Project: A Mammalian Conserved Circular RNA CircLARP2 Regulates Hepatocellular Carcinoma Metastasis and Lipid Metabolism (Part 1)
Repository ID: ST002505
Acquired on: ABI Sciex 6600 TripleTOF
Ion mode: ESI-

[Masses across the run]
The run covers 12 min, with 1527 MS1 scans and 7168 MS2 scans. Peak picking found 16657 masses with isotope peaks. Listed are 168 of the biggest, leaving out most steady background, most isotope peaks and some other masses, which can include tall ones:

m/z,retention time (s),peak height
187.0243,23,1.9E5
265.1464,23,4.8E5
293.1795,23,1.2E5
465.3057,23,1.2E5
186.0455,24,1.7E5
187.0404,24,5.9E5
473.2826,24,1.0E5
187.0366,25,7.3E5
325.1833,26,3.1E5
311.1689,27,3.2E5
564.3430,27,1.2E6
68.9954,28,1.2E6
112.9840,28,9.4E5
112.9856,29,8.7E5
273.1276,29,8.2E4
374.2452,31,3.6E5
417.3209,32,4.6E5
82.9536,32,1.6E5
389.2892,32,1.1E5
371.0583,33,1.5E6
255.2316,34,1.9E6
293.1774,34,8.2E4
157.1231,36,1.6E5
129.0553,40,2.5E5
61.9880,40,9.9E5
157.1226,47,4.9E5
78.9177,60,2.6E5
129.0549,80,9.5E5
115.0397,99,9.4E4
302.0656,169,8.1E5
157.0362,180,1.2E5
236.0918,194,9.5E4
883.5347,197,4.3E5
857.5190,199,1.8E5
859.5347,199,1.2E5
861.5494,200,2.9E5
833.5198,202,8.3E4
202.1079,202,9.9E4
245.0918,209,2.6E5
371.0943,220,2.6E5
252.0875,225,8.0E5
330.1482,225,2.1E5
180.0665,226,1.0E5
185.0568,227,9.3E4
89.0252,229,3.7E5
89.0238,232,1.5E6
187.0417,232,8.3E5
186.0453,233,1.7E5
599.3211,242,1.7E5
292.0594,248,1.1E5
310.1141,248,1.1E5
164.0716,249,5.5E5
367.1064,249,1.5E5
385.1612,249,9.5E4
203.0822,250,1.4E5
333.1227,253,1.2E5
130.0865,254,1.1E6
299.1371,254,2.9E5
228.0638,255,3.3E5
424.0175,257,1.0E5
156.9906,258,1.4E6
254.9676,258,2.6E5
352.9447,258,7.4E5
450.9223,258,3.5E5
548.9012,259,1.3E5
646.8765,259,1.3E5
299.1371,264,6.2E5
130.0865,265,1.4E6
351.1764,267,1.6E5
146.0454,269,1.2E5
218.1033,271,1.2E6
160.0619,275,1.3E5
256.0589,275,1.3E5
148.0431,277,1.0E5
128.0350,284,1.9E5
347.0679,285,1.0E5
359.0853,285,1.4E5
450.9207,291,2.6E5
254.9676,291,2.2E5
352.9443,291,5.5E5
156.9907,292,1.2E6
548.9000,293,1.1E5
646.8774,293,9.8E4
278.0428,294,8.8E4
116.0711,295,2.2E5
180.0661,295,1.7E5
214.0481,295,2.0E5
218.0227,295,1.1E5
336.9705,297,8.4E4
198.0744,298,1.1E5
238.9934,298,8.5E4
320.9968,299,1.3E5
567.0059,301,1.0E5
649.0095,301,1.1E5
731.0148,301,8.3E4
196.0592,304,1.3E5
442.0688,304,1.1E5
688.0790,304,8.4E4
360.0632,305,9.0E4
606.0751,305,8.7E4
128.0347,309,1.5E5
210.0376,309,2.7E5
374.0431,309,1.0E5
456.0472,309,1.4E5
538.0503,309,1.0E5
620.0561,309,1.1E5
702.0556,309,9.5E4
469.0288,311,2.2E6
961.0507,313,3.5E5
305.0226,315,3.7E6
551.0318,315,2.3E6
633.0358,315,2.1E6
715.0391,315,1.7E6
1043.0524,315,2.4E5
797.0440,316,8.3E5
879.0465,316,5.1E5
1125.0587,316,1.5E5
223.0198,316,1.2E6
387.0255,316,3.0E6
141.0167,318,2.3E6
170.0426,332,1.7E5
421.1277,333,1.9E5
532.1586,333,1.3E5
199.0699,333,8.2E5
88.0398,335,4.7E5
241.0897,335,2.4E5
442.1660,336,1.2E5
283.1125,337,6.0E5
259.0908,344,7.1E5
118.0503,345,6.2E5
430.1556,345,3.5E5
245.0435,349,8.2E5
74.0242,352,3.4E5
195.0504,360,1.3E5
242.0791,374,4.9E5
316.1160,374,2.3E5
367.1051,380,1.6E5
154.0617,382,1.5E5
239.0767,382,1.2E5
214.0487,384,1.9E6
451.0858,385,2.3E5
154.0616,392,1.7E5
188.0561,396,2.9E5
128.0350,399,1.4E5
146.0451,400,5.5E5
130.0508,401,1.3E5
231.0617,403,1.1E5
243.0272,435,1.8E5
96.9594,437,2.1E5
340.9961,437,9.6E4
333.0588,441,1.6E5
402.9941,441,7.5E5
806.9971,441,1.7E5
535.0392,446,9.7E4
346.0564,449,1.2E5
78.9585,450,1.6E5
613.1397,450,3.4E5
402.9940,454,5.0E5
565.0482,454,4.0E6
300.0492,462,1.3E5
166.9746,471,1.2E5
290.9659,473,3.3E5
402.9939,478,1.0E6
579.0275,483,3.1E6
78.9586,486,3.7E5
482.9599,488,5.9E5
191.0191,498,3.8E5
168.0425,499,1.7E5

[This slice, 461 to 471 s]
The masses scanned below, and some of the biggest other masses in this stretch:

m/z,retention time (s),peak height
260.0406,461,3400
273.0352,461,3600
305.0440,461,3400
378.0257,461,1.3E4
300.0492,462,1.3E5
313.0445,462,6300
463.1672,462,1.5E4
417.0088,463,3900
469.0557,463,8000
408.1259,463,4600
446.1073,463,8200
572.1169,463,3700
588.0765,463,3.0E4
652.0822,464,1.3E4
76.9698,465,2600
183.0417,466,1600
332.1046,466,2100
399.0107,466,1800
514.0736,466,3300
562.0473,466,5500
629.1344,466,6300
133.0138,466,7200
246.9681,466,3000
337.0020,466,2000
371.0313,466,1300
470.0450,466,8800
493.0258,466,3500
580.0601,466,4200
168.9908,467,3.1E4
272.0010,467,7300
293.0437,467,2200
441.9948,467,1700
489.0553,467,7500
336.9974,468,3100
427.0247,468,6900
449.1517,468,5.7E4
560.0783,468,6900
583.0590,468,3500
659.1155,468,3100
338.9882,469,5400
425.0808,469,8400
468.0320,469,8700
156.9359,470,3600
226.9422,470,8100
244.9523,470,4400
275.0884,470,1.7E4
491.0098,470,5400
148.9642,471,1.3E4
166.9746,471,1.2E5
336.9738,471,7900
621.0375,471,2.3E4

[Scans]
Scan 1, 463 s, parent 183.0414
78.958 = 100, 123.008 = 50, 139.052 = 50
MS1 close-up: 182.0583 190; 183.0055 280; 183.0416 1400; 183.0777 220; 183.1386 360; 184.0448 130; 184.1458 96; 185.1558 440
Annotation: Precursor loses CO2 to 139.052. Tentative composition C7H7N2O4-. (p = 0.71)

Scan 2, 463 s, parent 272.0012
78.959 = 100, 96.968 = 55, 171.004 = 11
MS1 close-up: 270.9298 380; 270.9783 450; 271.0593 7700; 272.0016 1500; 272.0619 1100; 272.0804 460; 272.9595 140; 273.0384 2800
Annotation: Tentative composition C6H11NO7PS-. (p = 0.56) The spectrum may be mixed.

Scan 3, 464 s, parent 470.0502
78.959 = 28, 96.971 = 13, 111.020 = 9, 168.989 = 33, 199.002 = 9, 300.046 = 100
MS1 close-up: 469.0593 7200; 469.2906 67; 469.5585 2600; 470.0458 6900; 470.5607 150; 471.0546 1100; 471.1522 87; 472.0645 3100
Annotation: Tentative composition C12H18N5O11P2-. Another ion of the same compound would help confirm this. (p = 0.71)

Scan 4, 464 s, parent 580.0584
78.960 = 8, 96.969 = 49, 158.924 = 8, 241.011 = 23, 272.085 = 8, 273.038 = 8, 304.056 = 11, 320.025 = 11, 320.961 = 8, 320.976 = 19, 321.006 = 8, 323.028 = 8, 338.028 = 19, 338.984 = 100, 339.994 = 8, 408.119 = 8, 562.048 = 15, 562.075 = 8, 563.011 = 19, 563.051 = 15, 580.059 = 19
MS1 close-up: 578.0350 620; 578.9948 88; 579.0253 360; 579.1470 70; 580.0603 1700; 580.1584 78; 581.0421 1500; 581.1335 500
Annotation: Precursor loses H2O to 562.048. C15H24N3O17P2-; most likely C15H25N3O17P2 as [M-H]-. No structure assigned. A better scan would help confirm this. (p = 0.72)

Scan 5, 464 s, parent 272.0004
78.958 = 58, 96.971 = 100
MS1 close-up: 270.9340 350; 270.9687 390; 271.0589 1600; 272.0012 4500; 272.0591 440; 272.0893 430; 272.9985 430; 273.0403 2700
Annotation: Assigned product ions: 96.971 H2O4P-, 78.958 O3P-. C6H11NO7PS-; most likely C6H12NO7PS as [M-H]-. No structure assigned. (p = 0.85) Class: Carboxylic acids and derivatives.

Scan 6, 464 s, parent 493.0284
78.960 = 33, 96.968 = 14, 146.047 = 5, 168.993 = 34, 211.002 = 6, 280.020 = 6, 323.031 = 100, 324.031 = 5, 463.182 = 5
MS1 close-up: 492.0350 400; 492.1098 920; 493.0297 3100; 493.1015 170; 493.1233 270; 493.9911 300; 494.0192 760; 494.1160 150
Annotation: Tentative composition C12H19N2O15P2-.

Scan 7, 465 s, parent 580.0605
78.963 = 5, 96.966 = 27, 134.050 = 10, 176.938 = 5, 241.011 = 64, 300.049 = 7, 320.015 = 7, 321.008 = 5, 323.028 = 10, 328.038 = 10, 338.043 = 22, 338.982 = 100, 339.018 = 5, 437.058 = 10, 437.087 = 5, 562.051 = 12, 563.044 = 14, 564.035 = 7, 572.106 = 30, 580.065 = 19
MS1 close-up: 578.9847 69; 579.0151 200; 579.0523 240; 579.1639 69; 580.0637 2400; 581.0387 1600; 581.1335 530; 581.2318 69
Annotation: Precursor loses H2O to 562.051. Tentative composition C15H24N3O17P2-. A better scan would help confirm this. (p = 0.76)

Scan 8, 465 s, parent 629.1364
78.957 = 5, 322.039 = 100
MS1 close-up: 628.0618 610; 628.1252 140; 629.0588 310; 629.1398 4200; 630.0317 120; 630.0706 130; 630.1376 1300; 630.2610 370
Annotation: C20H30N4O17P-; most likely C20H31N4O17P as [M-H]-. No structure assigned. (p = 0.98).
Possible structures for C20H31N4O17P [M-H]- (probability): CMP-N-glycoloyl-beta-neuraminic acid, Nc1ccn(C2OC(COP(=O)(O)OC3(C(=O)O)CC(O)C(NC(=O)CO)C(C(O)C(O)CO)O3)C(O)C2O)c(=O)n1: 49% | Nc1ccn(C2OC(COP(=O)(O)OCC(O)C(O)C3OC(O)(C(=O)O)CC(O)C3NC(=O)CO)C(O)C2O)c(=O)n1: 4% | CC(=O)NC1C(O)CC(OOP(=O)(O)OCC2OC(n3ccc(N)nc3=O)C(O)C2O)(C(=O)O)OC1C(O)C(O)CO: 3% | none of these: 44%

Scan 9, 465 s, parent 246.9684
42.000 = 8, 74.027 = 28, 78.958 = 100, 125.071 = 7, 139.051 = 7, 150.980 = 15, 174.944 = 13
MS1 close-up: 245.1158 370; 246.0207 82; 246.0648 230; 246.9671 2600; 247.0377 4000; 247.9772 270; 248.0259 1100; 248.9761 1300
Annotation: Assigned product ions: 150.980 C3H4O5P-, 78.958 O3P-. Tentative composition C4H8O8PS-. (p = 0.63) The spectrum may be mixed.
Possible structures for C4H9O8PS [M-H]- (probability): CS(=O)(=O)OP(=O)(O)OCC(=O)CO (in silico): 16% | none of these: 84%

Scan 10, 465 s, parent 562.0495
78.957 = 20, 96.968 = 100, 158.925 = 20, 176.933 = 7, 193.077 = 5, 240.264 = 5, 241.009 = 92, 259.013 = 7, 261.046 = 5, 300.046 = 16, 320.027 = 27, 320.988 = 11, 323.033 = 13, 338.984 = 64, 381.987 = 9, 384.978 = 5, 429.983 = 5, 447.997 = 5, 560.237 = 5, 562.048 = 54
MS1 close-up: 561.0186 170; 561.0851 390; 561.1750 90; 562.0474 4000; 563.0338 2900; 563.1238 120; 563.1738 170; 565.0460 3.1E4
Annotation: Appears at about the same time as scan 4, and the two masses fit one molecule, C15H25N3O17P2, as [M-H]- there and [M-H-H2O]- here. The ion is then C15H22N3O16P2-.

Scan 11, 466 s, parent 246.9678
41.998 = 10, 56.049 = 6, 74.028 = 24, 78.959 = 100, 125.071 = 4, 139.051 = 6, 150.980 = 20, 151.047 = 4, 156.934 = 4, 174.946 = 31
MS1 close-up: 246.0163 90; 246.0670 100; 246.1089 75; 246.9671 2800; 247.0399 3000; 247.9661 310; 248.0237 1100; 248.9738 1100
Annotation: Tentative composition C4H8O8PS-. (p = 0.63) The spectrum may be mixed.
Possible structures for C4H9O8PS [M-H]- (probability): CS(=O)(=O)OP(=O)(O)OCC(=O)CO (in silico): 16% | none of these: 84%

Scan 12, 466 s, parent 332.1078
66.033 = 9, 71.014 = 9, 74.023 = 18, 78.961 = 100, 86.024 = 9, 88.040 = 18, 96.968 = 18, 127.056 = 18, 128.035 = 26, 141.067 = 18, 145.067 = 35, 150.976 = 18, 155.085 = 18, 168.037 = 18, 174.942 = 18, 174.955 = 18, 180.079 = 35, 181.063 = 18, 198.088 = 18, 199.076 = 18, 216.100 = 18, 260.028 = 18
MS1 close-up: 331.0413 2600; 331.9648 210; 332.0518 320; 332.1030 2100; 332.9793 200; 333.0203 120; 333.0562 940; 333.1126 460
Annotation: Low-mass fragments fit 127.056 C10H7-, 88.040 C3H6NO2-, 86.024 C3H4NO2-, 74.023 C2H4NO2-, 71.014 C3H3O2-. Formula: undetermined. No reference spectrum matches.

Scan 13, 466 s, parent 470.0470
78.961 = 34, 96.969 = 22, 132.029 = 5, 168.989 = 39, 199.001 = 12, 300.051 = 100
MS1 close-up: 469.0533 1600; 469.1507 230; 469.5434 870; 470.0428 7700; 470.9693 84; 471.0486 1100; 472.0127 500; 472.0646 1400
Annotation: Tentative composition C12H18N5O11P2-. Another ion of the same compound would help confirm this.

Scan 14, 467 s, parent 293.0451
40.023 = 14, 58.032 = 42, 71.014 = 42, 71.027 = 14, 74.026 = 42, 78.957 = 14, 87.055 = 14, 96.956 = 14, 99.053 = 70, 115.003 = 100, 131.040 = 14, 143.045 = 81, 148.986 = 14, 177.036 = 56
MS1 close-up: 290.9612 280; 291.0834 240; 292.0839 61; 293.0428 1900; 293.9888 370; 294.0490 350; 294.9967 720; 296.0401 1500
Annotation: The ion is C9H13N2O7S-. (p = 0.97) Class: Carboxylic acids and derivatives. A better scan would help confirm this.

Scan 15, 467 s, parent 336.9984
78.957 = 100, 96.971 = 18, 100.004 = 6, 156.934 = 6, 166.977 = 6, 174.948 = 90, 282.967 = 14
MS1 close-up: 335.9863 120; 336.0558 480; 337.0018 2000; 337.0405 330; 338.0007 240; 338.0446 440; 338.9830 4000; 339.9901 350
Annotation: Likely inorganic or metal-containing ion. (p = 0.80)

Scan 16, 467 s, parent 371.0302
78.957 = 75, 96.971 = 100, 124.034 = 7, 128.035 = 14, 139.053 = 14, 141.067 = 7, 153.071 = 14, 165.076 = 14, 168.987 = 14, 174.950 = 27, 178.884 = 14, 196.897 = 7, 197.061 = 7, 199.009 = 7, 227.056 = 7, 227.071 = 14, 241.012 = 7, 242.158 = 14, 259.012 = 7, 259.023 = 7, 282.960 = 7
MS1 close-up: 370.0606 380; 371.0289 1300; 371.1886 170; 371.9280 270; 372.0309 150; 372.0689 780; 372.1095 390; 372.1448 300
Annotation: Likely inorganic or metal-containing ion. A better scan would help confirm this. (p = 0.78)

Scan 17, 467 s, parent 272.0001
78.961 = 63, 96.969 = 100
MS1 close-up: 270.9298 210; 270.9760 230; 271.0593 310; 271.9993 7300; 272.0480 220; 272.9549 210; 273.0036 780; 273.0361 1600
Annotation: C6H11NO7PS-; most likely C6H12NO7PS as [M-H]-. No structure assigned. (p = 0.85) Class: Carboxylic acids and derivatives.

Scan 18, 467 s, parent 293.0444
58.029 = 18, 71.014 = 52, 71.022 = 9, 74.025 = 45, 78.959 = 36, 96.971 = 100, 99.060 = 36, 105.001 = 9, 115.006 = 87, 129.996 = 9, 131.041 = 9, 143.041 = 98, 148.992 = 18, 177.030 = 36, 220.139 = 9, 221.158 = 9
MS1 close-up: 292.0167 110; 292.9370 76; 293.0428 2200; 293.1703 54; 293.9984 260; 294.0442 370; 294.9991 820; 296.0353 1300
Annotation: Assigned ions: 177.030 C8H5N2O3-, 74.025 C2H4NO2-, 71.014 C3H3O2-. The ion is C9H13N2O7S-. (p = 0.99) Class: Carboxylic acids and derivatives.

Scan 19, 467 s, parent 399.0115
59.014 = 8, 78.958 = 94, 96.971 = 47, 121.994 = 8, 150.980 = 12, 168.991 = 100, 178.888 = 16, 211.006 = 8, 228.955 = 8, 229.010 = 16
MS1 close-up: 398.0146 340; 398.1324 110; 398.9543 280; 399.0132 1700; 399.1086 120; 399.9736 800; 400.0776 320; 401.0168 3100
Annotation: Fragment formulas: 168.991 C3H6O6P-, 96.971 H2O4P-, 78.958 O3P-. Tentative composition C8H17O14P2-. (p = 0.81) Class: Organooxygen compounds.

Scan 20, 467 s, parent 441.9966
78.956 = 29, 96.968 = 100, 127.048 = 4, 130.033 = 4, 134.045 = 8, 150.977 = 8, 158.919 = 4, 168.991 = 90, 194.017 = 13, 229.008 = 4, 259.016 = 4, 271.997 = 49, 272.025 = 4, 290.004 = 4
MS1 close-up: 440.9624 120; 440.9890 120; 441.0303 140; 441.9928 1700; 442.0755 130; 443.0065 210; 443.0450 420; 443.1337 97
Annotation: Likely metal adduct ion. (p = 0.50)

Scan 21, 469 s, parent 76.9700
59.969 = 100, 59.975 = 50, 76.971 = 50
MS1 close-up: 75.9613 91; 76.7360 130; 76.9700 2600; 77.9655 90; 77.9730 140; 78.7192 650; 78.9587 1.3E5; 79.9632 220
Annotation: Likely inorganic or metal-containing ion. (p = 0.80)

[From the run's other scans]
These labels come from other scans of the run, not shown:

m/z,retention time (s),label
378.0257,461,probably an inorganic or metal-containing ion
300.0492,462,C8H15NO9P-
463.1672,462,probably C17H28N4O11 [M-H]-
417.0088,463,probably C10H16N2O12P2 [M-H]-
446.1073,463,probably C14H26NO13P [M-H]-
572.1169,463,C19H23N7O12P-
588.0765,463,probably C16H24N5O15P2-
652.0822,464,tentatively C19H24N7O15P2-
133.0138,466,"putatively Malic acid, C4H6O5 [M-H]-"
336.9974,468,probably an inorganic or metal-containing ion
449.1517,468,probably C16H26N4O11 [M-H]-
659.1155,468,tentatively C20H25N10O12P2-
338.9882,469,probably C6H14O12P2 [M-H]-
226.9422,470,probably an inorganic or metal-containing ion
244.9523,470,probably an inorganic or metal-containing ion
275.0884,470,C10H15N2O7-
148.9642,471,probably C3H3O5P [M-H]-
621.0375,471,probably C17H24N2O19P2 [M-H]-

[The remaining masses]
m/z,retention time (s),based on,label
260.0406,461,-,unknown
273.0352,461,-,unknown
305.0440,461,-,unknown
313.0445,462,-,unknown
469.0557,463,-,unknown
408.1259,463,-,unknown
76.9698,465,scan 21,probably an inorganic or metal-containing ion
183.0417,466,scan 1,tentatively C7H7N2O4-
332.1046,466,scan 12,unknown
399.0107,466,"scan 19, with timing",probably [M+CH3COO]- of the molecule that gives 338.9882 (C6H14O12P2)
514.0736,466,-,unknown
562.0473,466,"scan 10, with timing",probably [M-H-H2O]- of the molecule that gives 580.0601 (C15H25N3O17P2)
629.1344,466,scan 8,probably C20H31N4O17P [M-H]-
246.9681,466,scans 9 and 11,tentatively C4H8O8PS- (the spectrum may be mixed)
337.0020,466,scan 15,probably an inorganic or metal-containing ion
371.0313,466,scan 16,probably an inorganic or metal-containing ion
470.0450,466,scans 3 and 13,tentatively C12H18N5O11P2-
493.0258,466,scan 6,tentatively C12H19N2O15P2-
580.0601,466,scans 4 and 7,probably C15H25N3O17P2 [M-H]-
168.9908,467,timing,probably [M+Cl]- of the molecule that gives 133.0138 (putatively Malic acid)
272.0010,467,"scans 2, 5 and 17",probably C6H12NO7PS [M-H]-
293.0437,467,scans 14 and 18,probably C9H13N2O7S-
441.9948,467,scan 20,probably a metal adduct ion
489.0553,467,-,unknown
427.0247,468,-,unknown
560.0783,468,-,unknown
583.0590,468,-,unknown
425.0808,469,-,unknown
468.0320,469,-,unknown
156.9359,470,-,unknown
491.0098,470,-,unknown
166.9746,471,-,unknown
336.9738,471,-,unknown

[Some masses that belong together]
- At 466 s, 2 masses probably come from one molecule, putatively Malic acid (C4H6O5): 133.0138 [M-H]- and 168.9908 [M+Cl]-.
- At 466 s, 2 masses probably come from one molecule, C15H25N3O17P2: 580.0601 [M-H]- and 562.0473 [M-H-H2O]-.
- At 469 s, 2 masses probably come from one molecule, C6H14O12P2: 338.9882 [M-H]- and 399.0107 [M+CH3COO]-.